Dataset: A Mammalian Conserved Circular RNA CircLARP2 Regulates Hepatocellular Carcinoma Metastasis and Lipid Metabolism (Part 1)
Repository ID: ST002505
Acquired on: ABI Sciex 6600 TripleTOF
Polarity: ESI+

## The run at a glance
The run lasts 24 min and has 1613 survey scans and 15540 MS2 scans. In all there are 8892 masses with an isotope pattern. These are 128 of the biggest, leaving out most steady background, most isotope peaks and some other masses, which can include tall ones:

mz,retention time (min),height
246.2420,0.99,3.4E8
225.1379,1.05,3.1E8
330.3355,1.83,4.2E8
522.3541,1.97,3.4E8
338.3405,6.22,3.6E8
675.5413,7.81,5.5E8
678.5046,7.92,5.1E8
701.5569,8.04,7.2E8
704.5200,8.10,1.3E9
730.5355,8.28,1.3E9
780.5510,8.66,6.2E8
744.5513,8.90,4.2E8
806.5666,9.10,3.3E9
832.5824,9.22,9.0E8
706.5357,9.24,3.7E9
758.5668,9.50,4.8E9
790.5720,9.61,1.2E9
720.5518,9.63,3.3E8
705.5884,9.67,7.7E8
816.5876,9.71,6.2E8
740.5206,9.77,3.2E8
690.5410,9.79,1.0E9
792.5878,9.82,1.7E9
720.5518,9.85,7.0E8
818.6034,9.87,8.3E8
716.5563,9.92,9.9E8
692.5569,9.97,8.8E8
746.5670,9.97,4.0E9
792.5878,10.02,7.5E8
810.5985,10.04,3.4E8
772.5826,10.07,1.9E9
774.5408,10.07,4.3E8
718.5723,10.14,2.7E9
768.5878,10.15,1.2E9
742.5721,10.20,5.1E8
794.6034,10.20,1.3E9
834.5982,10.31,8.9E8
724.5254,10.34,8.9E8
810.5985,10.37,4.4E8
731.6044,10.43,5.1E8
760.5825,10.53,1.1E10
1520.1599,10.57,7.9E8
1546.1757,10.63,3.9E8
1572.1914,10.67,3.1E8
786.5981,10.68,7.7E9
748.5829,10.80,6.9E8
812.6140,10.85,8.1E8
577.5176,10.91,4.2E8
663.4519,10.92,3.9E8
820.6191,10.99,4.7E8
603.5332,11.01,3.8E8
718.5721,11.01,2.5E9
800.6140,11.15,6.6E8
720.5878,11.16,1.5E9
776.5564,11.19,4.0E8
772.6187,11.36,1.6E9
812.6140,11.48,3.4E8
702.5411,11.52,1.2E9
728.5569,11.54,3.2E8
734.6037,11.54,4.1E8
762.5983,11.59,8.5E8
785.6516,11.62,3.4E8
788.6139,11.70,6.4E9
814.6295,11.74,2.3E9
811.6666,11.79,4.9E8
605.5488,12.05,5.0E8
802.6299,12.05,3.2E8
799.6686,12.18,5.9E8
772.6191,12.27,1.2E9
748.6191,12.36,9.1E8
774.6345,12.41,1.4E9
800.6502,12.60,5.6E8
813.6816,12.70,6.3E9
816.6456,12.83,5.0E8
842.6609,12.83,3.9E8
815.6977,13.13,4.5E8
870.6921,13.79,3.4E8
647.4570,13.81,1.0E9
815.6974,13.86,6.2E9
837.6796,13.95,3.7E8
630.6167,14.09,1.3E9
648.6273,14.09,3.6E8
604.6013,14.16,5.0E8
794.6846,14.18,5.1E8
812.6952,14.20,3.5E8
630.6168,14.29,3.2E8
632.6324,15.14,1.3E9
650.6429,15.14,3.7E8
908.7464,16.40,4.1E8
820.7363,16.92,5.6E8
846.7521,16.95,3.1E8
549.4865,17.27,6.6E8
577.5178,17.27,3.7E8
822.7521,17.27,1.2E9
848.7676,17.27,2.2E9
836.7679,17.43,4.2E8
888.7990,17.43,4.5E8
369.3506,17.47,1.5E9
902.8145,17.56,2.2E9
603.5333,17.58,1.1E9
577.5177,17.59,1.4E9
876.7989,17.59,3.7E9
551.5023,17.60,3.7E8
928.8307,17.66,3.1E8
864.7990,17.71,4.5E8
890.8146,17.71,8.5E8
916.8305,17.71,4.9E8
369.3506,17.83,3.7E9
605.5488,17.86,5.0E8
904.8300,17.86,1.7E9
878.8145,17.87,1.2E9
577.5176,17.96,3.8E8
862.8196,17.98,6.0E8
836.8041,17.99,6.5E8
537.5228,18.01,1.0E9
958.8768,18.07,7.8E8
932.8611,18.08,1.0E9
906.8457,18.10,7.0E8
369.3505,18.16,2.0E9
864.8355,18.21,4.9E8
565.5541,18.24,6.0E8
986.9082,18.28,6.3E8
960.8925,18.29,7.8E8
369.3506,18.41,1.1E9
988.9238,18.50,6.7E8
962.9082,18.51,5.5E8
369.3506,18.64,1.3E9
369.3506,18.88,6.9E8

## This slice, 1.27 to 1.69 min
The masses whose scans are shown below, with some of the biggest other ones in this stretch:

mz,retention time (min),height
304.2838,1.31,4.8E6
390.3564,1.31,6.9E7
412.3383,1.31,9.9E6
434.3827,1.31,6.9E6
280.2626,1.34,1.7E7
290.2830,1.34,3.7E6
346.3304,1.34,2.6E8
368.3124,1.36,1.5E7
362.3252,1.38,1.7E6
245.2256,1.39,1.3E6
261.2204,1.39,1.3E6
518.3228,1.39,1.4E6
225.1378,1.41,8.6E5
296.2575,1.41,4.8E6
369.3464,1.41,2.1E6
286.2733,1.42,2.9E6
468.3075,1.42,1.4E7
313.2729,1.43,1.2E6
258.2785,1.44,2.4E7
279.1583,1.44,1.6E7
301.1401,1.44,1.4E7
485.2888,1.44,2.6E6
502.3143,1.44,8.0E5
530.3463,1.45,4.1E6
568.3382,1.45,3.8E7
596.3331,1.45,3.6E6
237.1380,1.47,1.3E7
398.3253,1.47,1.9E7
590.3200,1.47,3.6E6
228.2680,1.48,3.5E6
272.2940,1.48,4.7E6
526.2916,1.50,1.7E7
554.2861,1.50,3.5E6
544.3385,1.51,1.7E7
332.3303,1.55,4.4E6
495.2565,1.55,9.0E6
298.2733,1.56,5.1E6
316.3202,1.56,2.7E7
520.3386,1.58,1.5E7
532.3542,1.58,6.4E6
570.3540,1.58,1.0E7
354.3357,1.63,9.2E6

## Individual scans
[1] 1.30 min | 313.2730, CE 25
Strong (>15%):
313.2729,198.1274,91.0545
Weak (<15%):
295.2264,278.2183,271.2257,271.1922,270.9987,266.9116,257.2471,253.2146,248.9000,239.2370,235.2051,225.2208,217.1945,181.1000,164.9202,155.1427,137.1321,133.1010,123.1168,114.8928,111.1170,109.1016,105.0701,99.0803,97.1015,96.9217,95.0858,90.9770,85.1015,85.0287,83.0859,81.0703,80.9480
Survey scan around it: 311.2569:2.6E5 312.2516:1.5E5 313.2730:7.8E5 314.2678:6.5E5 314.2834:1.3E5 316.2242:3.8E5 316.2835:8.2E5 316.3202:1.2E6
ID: A weak lead: MG 16:0, C19H38O4, [M+H-H2O]+. Confidence 0.52.
Annotated peaks:
  m/z 313.2729 precursor
  m/z 257.2471 C16H33O2+ (loss of C3H4O)
  m/z 239.2370 C16H31O+ (loss of C3H6O2)
  m/z 235.2051 C16H27O+
  m/z 225.2208 C15H29O+ (loss of C4H8O2)
  m/z 217.1945 C16H25+
  m/z 155.1427 C10H19O+ (loss of C9H18O2)
  m/z 137.1321 C10H17+ (loss of C9H20O3)
  m/z 133.1010 C10H13+
  m/z 123.1168 C9H15+ (loss of C10H22O3)
  m/z 111.1170 C8H15+
  m/z 109.1016 C8H13+
  m/z 105.0701 C8H9+
  m/z 99.0803 C6H11O+
  m/z 97.1015 C7H13+
  m/z 95.0858 C7H11+
  m/z 91.0545 C7H7+
  m/z 85.1015 C6H13+
  m/z 85.0287 C4H5O2+
  m/z 83.0859 C6H11+
  m/z 81.0703 C6H9+

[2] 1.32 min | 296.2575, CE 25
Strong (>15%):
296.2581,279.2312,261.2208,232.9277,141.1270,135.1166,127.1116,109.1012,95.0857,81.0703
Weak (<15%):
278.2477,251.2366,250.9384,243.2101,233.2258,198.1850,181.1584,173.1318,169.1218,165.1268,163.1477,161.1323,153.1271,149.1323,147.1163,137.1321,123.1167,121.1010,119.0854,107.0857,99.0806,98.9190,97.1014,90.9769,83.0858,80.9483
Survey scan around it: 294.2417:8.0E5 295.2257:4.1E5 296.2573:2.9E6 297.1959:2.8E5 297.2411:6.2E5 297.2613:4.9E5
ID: Composition C18H34NO2+; not identified further. Confidence 0.98.
Annotated peaks:
  m/z 296.2581 precursor
  m/z 279.2312 C18H31O2+ (loss of NH3)
  m/z 278.2477 C18H32NO+ (loss of H2O)
  m/z 261.2208 C18H29O+ (loss of H2O + NH3)
  m/z 251.2366 C17H31O+ (loss of CH3NO)
  m/z 243.2101 C18H27+ (loss of 2 H2O + NH3)
  m/z 233.2258 C17H29+ (loss of CH5NO2)
  m/z 198.1850 C12H24NO+ (loss of C6H10O)
  m/z 181.1584 C12H21O+ (loss of C6H13NO)
  m/z 169.1218 C10H17O2+ (loss of C8H17N)
  m/z 165.1268 C11H17O+ (loss of C7H17NO)
  m/z 163.1477 C12H19+ (loss of C6H15NO2)
  m/z 161.1323 C12H17+
  m/z 153.1271 C10H17O+ (loss of C8H17NO)
  m/z 149.1323 C11H17+ (loss of C7H17NO2)
  m/z 147.1163 C11H15+
  m/z 141.1270 C9H17O+ (loss of C9H17NO)
  m/z 137.1321 C10H17+ (loss of C8H17NO2)
  m/z 135.1166 C10H15+ (loss of C8H19NO2)
  m/z 127.1116 C8H15O+ (loss of C10H19NO)
  m/z 123.1167 C9H15+ (loss of C9H19NO2)
  m/z 121.1010 C9H13+ (loss of C9H21NO2)
  m/z 119.0854 C9H11+
  m/z 109.1012 C8H13+ (loss of C10H21NO2)
  m/z 107.0857 C8H11+ (loss of C10H23NO2)
  m/z 99.0806 C6H11O+ (loss of C12H23NO)
  m/z 95.0857 C7H11+
  m/z 81.0703 C6H9+

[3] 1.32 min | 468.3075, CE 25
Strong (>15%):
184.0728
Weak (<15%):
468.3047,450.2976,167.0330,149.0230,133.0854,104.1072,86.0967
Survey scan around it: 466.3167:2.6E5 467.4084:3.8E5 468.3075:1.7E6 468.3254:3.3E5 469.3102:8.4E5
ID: Fragments are those of a lysophosphatidylcholine. Mass fits LPC 14:0, C22H46NO7P, as [M+H]+. The spectrum gives chain length, not branching or attachment site.
Annotated peaks:
  m/z 468.3047 precursor
  m/z 184.0728 C5H15NO4P+

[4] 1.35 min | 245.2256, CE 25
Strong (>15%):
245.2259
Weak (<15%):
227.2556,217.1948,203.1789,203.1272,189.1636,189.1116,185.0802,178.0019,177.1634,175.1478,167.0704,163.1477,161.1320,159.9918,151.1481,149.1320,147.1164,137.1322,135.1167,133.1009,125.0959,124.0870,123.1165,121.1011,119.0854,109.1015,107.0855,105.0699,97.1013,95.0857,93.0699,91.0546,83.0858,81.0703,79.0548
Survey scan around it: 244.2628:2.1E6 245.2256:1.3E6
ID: Composition C18H29+; not identified further. Confidence 1.00.
Annotated peaks:
  m/z 245.2259 precursor
  m/z 217.1948 C16H25+ (loss of C2H4)
  m/z 203.1789 C15H23+ (loss of C3H6)
  m/z 189.1636 C14H21+ (loss of C4H8)
  m/z 177.1634 C13H21+ (loss of C5H8)
  m/z 175.1478 C13H19+ (loss of C5H10)
  m/z 163.1477 C12H19+ (loss of C6H10)
  m/z 161.1320 C12H17+ (loss of C6H12)
  m/z 151.1481 C11H19+ (loss of C7H10)
  m/z 149.1320 C11H17+ (loss of C7H12)
  m/z 147.1164 C11H15+ (loss of C7H14)
  m/z 137.1322 C10H17+ (loss of C8H12)
  m/z 135.1167 C10H15+ (loss of C8H14)
  m/z 133.1009 C10H13+ (loss of C8H16)
  m/z 123.1165 C9H15+ (loss of C9H14)
  m/z 121.1011 C9H13+ (loss of C9H16)
  m/z 119.0854 C9H11+ (loss of C9H18)
  m/z 109.1015 C8H13+ (loss of C10H16)
  m/z 107.0855 C8H11+ (loss of C10H18)
  m/z 105.0699 C8H9+ (loss of C10H20)
  m/z 97.1013 C7H13+ (loss of C11H16)
  m/z 95.0857 C7H11+ (loss of C11H18)
  m/z 93.0699 C7H9+ (loss of C11H20)
  m/z 91.0546 C7H7+ (loss of C11H22)
  m/z 83.0858 C6H11+ (loss of C12H18)
  m/z 81.0703 C6H9+ (loss of C12H20)
  m/z 79.0548 C6H7+ (loss of C12H22)

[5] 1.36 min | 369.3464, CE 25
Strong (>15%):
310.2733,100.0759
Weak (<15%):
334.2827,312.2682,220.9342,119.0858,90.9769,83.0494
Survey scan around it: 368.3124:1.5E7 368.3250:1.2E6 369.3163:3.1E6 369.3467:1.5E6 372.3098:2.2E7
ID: Composition C22H45N2O2+; not identified further. Another ion of the same compound would help confirm this. Confidence 0.91.
Annotated peaks:
  m/z 310.2733 C19H36NO2+ (loss of C3H9N)
  m/z 119.0858 C9H11+
  m/z 100.0759 C5H10NO+

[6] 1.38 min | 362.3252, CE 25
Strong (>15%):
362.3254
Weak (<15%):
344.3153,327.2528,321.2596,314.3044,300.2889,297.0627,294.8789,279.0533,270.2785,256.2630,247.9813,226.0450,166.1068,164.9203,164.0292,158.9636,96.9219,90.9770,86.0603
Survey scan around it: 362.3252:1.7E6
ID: Ion formula probably C20H44NO4+.

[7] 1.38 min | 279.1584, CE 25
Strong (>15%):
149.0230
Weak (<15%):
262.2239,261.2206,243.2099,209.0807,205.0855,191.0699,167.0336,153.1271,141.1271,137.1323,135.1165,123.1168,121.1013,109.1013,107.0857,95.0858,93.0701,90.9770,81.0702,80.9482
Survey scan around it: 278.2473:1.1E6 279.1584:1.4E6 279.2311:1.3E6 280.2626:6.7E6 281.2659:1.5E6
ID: Likely formula C16H22O4 ([M+H]+, ion C16H23O4+). Confidence 0.95. Class: Benzene and substituted derivatives.
Annotated peaks:
  m/z 149.0230 C8H5O3+ (loss of C8H18O)

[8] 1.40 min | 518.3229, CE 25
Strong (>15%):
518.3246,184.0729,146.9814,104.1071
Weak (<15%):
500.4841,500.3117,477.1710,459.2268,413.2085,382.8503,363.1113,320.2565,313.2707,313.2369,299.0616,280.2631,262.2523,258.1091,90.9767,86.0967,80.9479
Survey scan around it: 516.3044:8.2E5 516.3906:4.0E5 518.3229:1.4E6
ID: Likely formula C26H48NO7P ([M+H]+, ion C26H49NO7P+). Confidence 0.88. Class: Glycerophospholipids.
Annotated peaks:
  m/z 518.3246 precursor
  m/z 184.0729 C5H15NO4P+
  m/z 104.1071 C5H14NO+
  m/z 86.0967 C5H12N+

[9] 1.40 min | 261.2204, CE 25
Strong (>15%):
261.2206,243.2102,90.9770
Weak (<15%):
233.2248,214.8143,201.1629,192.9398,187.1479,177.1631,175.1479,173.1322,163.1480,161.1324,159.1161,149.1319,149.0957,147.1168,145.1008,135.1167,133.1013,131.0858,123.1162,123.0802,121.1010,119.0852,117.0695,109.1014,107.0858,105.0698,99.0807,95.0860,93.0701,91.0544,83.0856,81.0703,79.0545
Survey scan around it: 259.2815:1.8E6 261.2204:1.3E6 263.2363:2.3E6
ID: Elutes with scan 2, which has this ion among its fragments, so it may be a piece broken off in the ion source. Without that clue: Composition C18H29O+; not identified further. Confidence 1.00.
Annotated peaks:
  m/z 261.2206 precursor
  m/z 243.2102 C18H27+ (loss of H2O)
  m/z 201.1629 C15H21+ (loss of C3H8O)
  m/z 187.1479 C14H19+ (loss of C4H10O)
  m/z 177.1631 C13H21+ (loss of C5H8O)
  m/z 175.1479 C13H19+ (loss of C5H10O)
  m/z 173.1322 C13H17+ (loss of C5H12O)
  m/z 163.1480 C12H19+ (loss of C6H10O)
  m/z 161.1324 C12H17+ (loss of C6H12O)
  m/z 159.1161 C12H15+ (loss of C6H14O)
  m/z 149.1319 C11H17+ (loss of C7H12O)
  m/z 149.0957 C10H13O+ (loss of C8H16)
  m/z 147.1168 C11H15+ (loss of C7H14O)
  m/z 145.1008 C11H13+ (loss of C7H16O)
  m/z 135.1167 C10H15+ (loss of C8H14O)
  m/z 133.1013 C10H13+ (loss of C8H16O)
  m/z 131.0858 C10H11+ (loss of C8H18O)
  m/z 123.1162 C9H15+ (loss of C9H14O)
  m/z 123.0802 C8H11O+ (loss of C10H18)
  m/z 121.1010 C9H13+ (loss of C9H16O)
  m/z 119.0852 C9H11+ (loss of C9H18O)
  m/z 117.0695 C9H9+ (loss of C9H20O)
  m/z 109.1014 C8H13+ (loss of C10H16O)
  m/z 107.0858 C8H11+ (loss of C10H18O)
  m/z 105.0698 C8H9+ (loss of C10H20O)
  m/z 99.0807 C6H11O+ (loss of C12H18)
  m/z 95.0860 C7H11+ (loss of C11H18O)
  m/z 93.0701 C7H9+ (loss of C11H20O)
  m/z 91.0544 C7H7+ (loss of C11H22O)
  m/z 83.0856 C6H11+ (loss of C12H18O)
  m/z 81.0703 C6H9+ (loss of C12H20O)
  m/z 79.0545 C6H7+ (loss of C12H22O)

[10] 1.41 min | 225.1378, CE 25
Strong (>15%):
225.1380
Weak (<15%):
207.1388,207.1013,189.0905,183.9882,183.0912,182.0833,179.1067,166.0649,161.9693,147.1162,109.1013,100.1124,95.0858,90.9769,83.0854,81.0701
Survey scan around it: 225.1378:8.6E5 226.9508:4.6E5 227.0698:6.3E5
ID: Composition C15H17N2+; not identified further. Confidence 0.95.
Annotated peaks:
  m/z 225.1380 precursor
  m/z 183.0912 C12H11N2+ (loss of C3H6)
  m/z 166.0649 C12H8N+ (loss of C3H9N)
  m/z 109.1013 C8H13+ (loss of C7H4N2)
  m/z 95.0858 C7H11+ (loss of C8H6N2)
  m/z 83.0854 C6H11+ (loss of C9H6N2)

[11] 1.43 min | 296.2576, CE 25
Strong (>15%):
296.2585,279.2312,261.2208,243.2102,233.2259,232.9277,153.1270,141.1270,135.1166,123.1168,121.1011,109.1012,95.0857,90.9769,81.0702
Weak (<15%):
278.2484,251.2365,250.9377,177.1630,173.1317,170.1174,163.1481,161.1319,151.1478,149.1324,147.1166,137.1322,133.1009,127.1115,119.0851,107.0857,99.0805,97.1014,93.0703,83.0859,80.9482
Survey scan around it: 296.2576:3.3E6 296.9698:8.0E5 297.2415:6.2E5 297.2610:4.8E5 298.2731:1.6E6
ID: Composition C18H34NO2+; not identified further. Confidence 1.00.
Annotated peaks:
  m/z 296.2585 precursor
  m/z 279.2312 C18H31O2+ (loss of NH3)
  m/z 278.2484 C18H32NO+ (loss of H2O)
  m/z 261.2208 C18H29O+ (loss of H2O + NH3)
  m/z 251.2365 C17H31O+ (loss of CH3NO)
  m/z 243.2102 C18H27+ (loss of 2 H2O + NH3)
  m/z 233.2259 C17H29+ (loss of CH5NO2)
  m/z 177.1630 C13H21+ (loss of C5H13NO2)
  m/z 170.1174 C9H16NO2+ (loss of C9H18)
  m/z 163.1481 C12H19+ (loss of C6H15NO2)
  m/z 161.1319 C12H17+
  m/z 153.1270 C10H17O+ (loss of C8H17NO)
  m/z 151.1478 C11H19+ (loss of C7H15NO2)
  m/z 149.1324 C11H17+ (loss of C7H17NO2)
  m/z 147.1166 C11H15+
  m/z 141.1270 C9H17O+ (loss of C9H17NO)
  m/z 137.1322 C10H17+ (loss of C8H17NO2)
  m/z 135.1166 C10H15+ (loss of C8H19NO2)
  m/z 133.1009 C10H13+
  m/z 127.1115 C8H15O+ (loss of C10H19NO)
  m/z 123.1168 C9H15+ (loss of C9H19NO2)
  m/z 121.1011 C9H13+ (loss of C9H21NO2)
  m/z 119.0851 C9H11+
  m/z 109.1012 C8H13+ (loss of C10H21NO2)
  m/z 107.0857 C8H11+ (loss of C10H23NO2)
  m/z 99.0805 C6H11O+ (loss of C12H23NO)
  m/z 97.1014 C7H13+ (loss of C11H21NO2)
  m/z 95.0857 C7H11+
  m/z 93.0703 C7H9+
  m/z 83.0859 C6H11+
  m/z 81.0702 C6H9+

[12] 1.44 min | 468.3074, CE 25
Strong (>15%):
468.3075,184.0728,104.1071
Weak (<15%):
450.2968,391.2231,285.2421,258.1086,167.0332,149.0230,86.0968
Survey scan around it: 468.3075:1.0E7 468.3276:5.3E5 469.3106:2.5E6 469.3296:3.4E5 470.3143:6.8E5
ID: [M+H]+ of LPC 14:0, C22H46NO7P (rule-based lipid annotation).
Annotated peaks:
  m/z 468.3075 precursor
  m/z 450.2968 C22H45NO6P+ (loss of H2O)
  m/z 184.0728 C5H15NO4P+
  m/z 104.1071 C5H14NO+
  m/z 86.0968 C5H12N+

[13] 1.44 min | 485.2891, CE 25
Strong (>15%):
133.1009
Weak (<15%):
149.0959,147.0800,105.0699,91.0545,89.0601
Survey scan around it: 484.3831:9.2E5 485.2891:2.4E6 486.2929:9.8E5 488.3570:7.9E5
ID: C29H40O6, [M+H]+: CCCc1ccc(C2OC(C(O)CO)C3OC(c4ccc(CCC)cc4)OC(CCC)C3O2)cc1 or an isomer (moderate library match). (Benzenoids / Benzene and substituted derivatives).
Annotated peaks:
  m/z 149.0959 C10H13O+
  m/z 147.0800 C10H11O+
  m/z 133.1009 C10H13+
  m/z 105.0699 C8H9+
  m/z 91.0545 C7H7+

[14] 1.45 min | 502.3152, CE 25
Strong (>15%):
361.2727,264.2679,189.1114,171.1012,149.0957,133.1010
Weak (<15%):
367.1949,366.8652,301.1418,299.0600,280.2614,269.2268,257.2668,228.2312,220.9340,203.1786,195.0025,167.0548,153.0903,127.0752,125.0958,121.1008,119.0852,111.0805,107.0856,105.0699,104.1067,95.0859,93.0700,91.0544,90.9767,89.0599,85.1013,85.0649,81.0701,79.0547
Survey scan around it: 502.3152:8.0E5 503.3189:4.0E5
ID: Appears at about the same time as scan 13, and together they fit one molecule, C29H40O6, as [M+H]+ there and [M+NH4]+ here. [M+NH4]+ of C29H40O6, probably CCCc1ccc(C2OC(C(O)CO)C3OC(c4ccc(CCC)cc4)OC(CCC)C3O2)cc1. Confidence 0.86.
Candidates for C29H40O6 [M+NH4]+, with the chance of each:
  CCCc1ccc(C2OC(C(O)CO)C3OC(c4ccc(CCC)cc4)OC(CCC)C3O2)cc1: 0.86
  not listed: 0.14
Annotated peaks:
  m/z 361.2727 C23H37O3+ (loss of C6H7NO3)
  m/z 264.2679 C18H34N+
  m/z 203.1786 C15H23+
  m/z 189.1114 C9H17O4+
  m/z 171.1012 C9H15O3+
  m/z 153.0903 C9H13O2+
  m/z 149.0957 C10H13O+
  m/z 133.1010 C10H13+
  m/z 127.0752 C7H11O2+
  m/z 111.0805 C7H11O+
  m/z 95.0859 C7H11+
  m/z 91.0544 C7H7+ benzyl/tropylium
  m/z 85.1013 C6H13+
  m/z 85.0649 C5H9O+
  m/z 81.0701 C6H9+

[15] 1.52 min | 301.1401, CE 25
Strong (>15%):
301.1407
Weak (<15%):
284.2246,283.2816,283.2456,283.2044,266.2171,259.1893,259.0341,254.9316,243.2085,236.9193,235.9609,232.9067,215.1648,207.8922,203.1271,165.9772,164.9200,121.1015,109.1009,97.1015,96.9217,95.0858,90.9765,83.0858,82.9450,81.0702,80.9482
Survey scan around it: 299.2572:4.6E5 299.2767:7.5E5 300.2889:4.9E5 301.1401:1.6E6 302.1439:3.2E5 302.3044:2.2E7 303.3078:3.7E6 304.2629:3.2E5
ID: Comes out with scan 7, and the two masses fit one molecule, C16H22O4, as [M+H]+ there and [M+Na]+ here. That would make the ion C16H22NaO4+.

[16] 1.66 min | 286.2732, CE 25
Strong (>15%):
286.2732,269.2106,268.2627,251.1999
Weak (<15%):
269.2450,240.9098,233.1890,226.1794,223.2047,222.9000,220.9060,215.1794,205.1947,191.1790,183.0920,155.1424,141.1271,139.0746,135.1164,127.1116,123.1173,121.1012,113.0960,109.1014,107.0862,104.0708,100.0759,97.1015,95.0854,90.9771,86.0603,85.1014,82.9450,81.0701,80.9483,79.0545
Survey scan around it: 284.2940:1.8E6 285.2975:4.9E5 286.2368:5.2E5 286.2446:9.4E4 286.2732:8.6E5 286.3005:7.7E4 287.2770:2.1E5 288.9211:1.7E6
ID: Likely formula C17H35NO2 ([M+H]+, ion C17H36NO2+). Confidence 0.93.
Annotated peaks:
  m/z 286.2732 precursor
  m/z 268.2627 C17H34NO+ (loss of H2O)
  m/z 155.1424 C10H19O+ (loss of C7H17NO)
  m/z 141.1271 C9H17O+ (loss of C8H19NO)
  m/z 86.0603 C4H8NO+

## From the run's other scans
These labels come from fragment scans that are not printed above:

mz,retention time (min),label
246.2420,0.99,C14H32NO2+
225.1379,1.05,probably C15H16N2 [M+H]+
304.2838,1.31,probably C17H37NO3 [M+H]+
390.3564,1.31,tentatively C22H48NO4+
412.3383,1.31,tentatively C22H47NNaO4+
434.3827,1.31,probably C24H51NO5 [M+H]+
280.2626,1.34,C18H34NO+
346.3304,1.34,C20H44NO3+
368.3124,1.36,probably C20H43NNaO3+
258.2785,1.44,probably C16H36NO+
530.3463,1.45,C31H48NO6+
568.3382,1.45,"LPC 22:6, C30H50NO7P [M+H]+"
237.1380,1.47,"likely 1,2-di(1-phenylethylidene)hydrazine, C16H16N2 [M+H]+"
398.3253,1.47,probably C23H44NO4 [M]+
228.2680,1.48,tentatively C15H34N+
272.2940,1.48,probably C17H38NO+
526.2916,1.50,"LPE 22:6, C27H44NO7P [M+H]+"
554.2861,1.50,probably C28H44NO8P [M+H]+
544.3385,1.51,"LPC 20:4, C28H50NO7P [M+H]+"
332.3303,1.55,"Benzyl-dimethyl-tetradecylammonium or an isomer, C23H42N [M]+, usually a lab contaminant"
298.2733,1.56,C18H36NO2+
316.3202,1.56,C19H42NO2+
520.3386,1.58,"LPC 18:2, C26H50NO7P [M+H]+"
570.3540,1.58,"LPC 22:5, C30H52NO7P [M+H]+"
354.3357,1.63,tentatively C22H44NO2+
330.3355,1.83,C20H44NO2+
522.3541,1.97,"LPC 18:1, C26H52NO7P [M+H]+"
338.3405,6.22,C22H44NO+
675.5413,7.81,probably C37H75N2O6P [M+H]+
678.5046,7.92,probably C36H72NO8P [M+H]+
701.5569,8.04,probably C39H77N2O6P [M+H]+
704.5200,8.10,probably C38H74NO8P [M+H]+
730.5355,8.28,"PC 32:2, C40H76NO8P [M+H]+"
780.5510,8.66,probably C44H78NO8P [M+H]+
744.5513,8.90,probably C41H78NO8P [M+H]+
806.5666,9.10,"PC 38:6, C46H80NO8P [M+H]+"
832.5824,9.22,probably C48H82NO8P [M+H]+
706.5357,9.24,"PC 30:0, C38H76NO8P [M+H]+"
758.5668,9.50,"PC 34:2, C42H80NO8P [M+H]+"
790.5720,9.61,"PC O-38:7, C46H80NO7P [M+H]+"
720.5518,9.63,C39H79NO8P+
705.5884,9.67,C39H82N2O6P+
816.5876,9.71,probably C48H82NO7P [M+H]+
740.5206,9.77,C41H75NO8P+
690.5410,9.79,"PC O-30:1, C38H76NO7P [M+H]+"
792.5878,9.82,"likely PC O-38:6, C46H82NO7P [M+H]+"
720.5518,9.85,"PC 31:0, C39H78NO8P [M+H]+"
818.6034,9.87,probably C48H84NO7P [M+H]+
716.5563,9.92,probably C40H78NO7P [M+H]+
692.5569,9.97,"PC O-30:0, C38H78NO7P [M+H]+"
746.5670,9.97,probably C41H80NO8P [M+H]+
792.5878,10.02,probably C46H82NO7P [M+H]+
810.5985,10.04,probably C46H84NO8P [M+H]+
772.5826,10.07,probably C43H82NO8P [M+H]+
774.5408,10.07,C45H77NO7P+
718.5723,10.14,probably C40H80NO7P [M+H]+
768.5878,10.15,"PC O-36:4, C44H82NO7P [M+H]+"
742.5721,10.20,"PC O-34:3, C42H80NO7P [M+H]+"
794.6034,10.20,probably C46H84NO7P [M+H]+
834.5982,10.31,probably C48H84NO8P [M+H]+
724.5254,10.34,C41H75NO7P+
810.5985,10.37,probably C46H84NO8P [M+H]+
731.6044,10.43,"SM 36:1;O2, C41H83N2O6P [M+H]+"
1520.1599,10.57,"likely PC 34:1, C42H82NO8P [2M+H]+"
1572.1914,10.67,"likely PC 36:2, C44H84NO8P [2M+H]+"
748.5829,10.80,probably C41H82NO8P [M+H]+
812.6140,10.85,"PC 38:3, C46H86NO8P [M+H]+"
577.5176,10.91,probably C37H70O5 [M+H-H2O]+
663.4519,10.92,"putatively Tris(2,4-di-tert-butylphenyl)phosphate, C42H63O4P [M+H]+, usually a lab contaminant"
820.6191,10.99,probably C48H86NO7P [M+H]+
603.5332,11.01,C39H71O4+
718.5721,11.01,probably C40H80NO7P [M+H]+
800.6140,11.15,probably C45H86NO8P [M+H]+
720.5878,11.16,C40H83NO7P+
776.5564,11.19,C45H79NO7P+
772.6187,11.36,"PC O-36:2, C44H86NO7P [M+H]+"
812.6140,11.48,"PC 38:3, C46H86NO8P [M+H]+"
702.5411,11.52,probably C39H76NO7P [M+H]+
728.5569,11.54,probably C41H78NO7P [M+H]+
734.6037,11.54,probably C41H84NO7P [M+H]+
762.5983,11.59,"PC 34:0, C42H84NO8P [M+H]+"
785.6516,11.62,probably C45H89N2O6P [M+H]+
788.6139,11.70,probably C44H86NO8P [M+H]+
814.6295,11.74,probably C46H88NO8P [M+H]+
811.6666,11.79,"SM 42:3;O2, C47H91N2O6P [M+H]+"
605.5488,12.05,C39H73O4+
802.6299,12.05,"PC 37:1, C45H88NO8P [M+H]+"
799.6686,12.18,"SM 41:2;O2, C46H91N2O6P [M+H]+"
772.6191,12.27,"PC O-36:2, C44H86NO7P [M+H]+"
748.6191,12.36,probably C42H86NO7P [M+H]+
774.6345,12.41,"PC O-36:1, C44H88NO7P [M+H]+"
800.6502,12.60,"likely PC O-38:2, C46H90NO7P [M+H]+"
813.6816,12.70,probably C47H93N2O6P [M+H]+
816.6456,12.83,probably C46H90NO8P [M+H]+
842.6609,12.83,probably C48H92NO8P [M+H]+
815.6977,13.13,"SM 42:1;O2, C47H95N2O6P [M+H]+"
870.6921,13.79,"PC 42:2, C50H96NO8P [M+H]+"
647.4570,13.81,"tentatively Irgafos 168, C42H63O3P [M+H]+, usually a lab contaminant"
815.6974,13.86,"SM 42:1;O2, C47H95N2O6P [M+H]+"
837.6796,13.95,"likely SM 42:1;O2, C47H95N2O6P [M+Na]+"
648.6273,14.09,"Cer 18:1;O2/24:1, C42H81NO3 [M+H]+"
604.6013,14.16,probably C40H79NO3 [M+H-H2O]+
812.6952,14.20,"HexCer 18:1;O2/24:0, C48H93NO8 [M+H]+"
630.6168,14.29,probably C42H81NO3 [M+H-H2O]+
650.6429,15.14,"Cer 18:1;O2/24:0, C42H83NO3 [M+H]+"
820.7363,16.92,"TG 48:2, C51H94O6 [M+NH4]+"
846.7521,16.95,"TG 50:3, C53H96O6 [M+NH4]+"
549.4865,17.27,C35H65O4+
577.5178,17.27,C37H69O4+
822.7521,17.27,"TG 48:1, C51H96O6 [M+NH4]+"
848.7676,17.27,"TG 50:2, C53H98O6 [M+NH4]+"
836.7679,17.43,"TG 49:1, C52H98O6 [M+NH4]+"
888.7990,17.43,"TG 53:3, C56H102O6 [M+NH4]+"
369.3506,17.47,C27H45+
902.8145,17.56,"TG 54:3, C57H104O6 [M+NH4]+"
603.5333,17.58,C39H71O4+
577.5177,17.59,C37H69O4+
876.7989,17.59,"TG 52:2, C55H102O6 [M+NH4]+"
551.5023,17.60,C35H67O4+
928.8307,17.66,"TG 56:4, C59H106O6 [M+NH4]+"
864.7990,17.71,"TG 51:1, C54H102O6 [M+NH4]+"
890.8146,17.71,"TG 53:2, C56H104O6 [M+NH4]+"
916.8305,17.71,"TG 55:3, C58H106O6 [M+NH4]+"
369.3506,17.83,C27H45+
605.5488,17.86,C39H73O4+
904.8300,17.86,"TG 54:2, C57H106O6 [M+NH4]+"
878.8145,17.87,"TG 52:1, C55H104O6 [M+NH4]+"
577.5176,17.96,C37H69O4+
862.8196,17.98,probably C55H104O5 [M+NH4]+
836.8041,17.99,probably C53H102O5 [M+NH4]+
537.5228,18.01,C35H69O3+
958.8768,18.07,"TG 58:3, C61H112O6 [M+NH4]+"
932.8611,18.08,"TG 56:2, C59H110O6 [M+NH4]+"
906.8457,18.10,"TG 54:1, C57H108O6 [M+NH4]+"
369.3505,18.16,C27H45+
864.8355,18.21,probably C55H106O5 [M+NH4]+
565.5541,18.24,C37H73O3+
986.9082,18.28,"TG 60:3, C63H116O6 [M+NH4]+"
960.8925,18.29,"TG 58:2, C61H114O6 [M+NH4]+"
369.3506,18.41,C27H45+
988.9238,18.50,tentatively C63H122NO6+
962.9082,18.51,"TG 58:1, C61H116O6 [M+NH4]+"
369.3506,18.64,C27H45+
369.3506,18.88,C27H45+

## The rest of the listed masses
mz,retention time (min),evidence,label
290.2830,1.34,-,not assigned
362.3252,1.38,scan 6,tentatively C20H44NO4+
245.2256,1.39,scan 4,C18H29+
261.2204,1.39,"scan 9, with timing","C18H29O+, probably an in-source fragment of the molecule that gives 296.2575 (C18H34NO2+)"
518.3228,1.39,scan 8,probably C26H48NO7P [M+H]+
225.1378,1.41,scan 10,C15H17N2+
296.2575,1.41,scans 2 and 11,C18H34NO2+
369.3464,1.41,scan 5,probably C22H45N2O2+
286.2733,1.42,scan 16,probably C17H35NO2 [M+H]+
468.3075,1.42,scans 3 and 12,"LPC 14:0, C22H46NO7P [M+H]+"
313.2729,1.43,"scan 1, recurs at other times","tentatively MG 16:0, C19H38O4 [M+H-H2O]+ (perhaps background, or a peak's tail)"
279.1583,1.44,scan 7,probably C16H22O4 [M+H]+
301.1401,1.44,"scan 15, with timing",probably [M+Na]+ of the molecule that gives 279.1583 (C16H22O4)
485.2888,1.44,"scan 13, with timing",probably [M+H]+ of the molecule that gives 502.3143 (C29H40O6)
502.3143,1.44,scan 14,"likely CCCc1ccc(C2OC(C(O)CO)C3OC(c4ccc(CCC)cc4)OC(CCC)C3O2)cc1, C29H40O6 [M+NH4]+"
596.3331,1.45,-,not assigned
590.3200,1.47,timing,probably [M+Na]+ of the molecule that gives 568.3382 (LPC 22:6)
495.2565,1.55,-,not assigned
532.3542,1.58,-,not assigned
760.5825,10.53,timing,probably [M+H]+ of the molecule that gives 1520.1599 (likely PC 34:1)
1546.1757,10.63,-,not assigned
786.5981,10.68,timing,probably [M+H]+ of the molecule that gives 1572.1914 (likely PC 36:2)
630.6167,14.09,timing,probably [M+H-H2O]+ of the molecule that gives 648.6273 (Cer 18:1;O2/24:1)
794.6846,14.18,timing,probably [M+H-H2O]+ of the molecule that gives 812.6952 (HexCer 18:1;O2/24:0)
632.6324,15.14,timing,probably [M+H-H2O]+ of the molecule that gives 650.6429 (Cer 18:1;O2/24:0)
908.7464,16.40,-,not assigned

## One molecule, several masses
- At 1.44 min, 2 masses probably come from one molecule, likely CCCc1ccc(C2OC(C(O)CO)C3OC(c4ccc(CCC)cc4)OC(CCC)C3O2)cc1 (C29H40O6): 502.3143 [M+NH4]+ and 485.2888 [M+H]+.
- At 1.44 min, 2 masses probably come from one molecule, C16H22O4: 279.1583 [M+H]+ and 301.1401 [M+Na]+.
- At 1.45 min, 2 masses probably come from one molecule, LPC 22:6 (C30H50NO7P): 568.3382 [M+H]+ and 590.3200 [M+Na]+.
- At 10.57 min, 2 masses probably come from one molecule, likely PC 34:1 (C42H82NO8P): 1520.1599 [2M+H]+ and 760.5825 [M+H]+.
- At 10.67 min, 2 masses probably come from one molecule, likely PC 36:2 (C44H84NO8P): 1572.1914 [2M+H]+ and 786.5981 [M+H]+.
- At 14.09 min, 2 masses probably come from one molecule, Cer 18:1;O2/24:1 (C42H81NO3): 648.6273 [M+H]+ and 630.6167 [M+H-H2O]+.
- At 14.20 min, 2 masses probably come from one molecule, HexCer 18:1;O2/24:0 (C48H93NO8): 812.6952 [M+H]+ and 794.6846 [M+H-H2O]+.
- At 15.14 min, 2 masses probably come from one molecule, Cer 18:1;O2/24:0 (C42H83NO3): 650.6429 [M+H]+ and 632.6324 [M+H-H2O]+.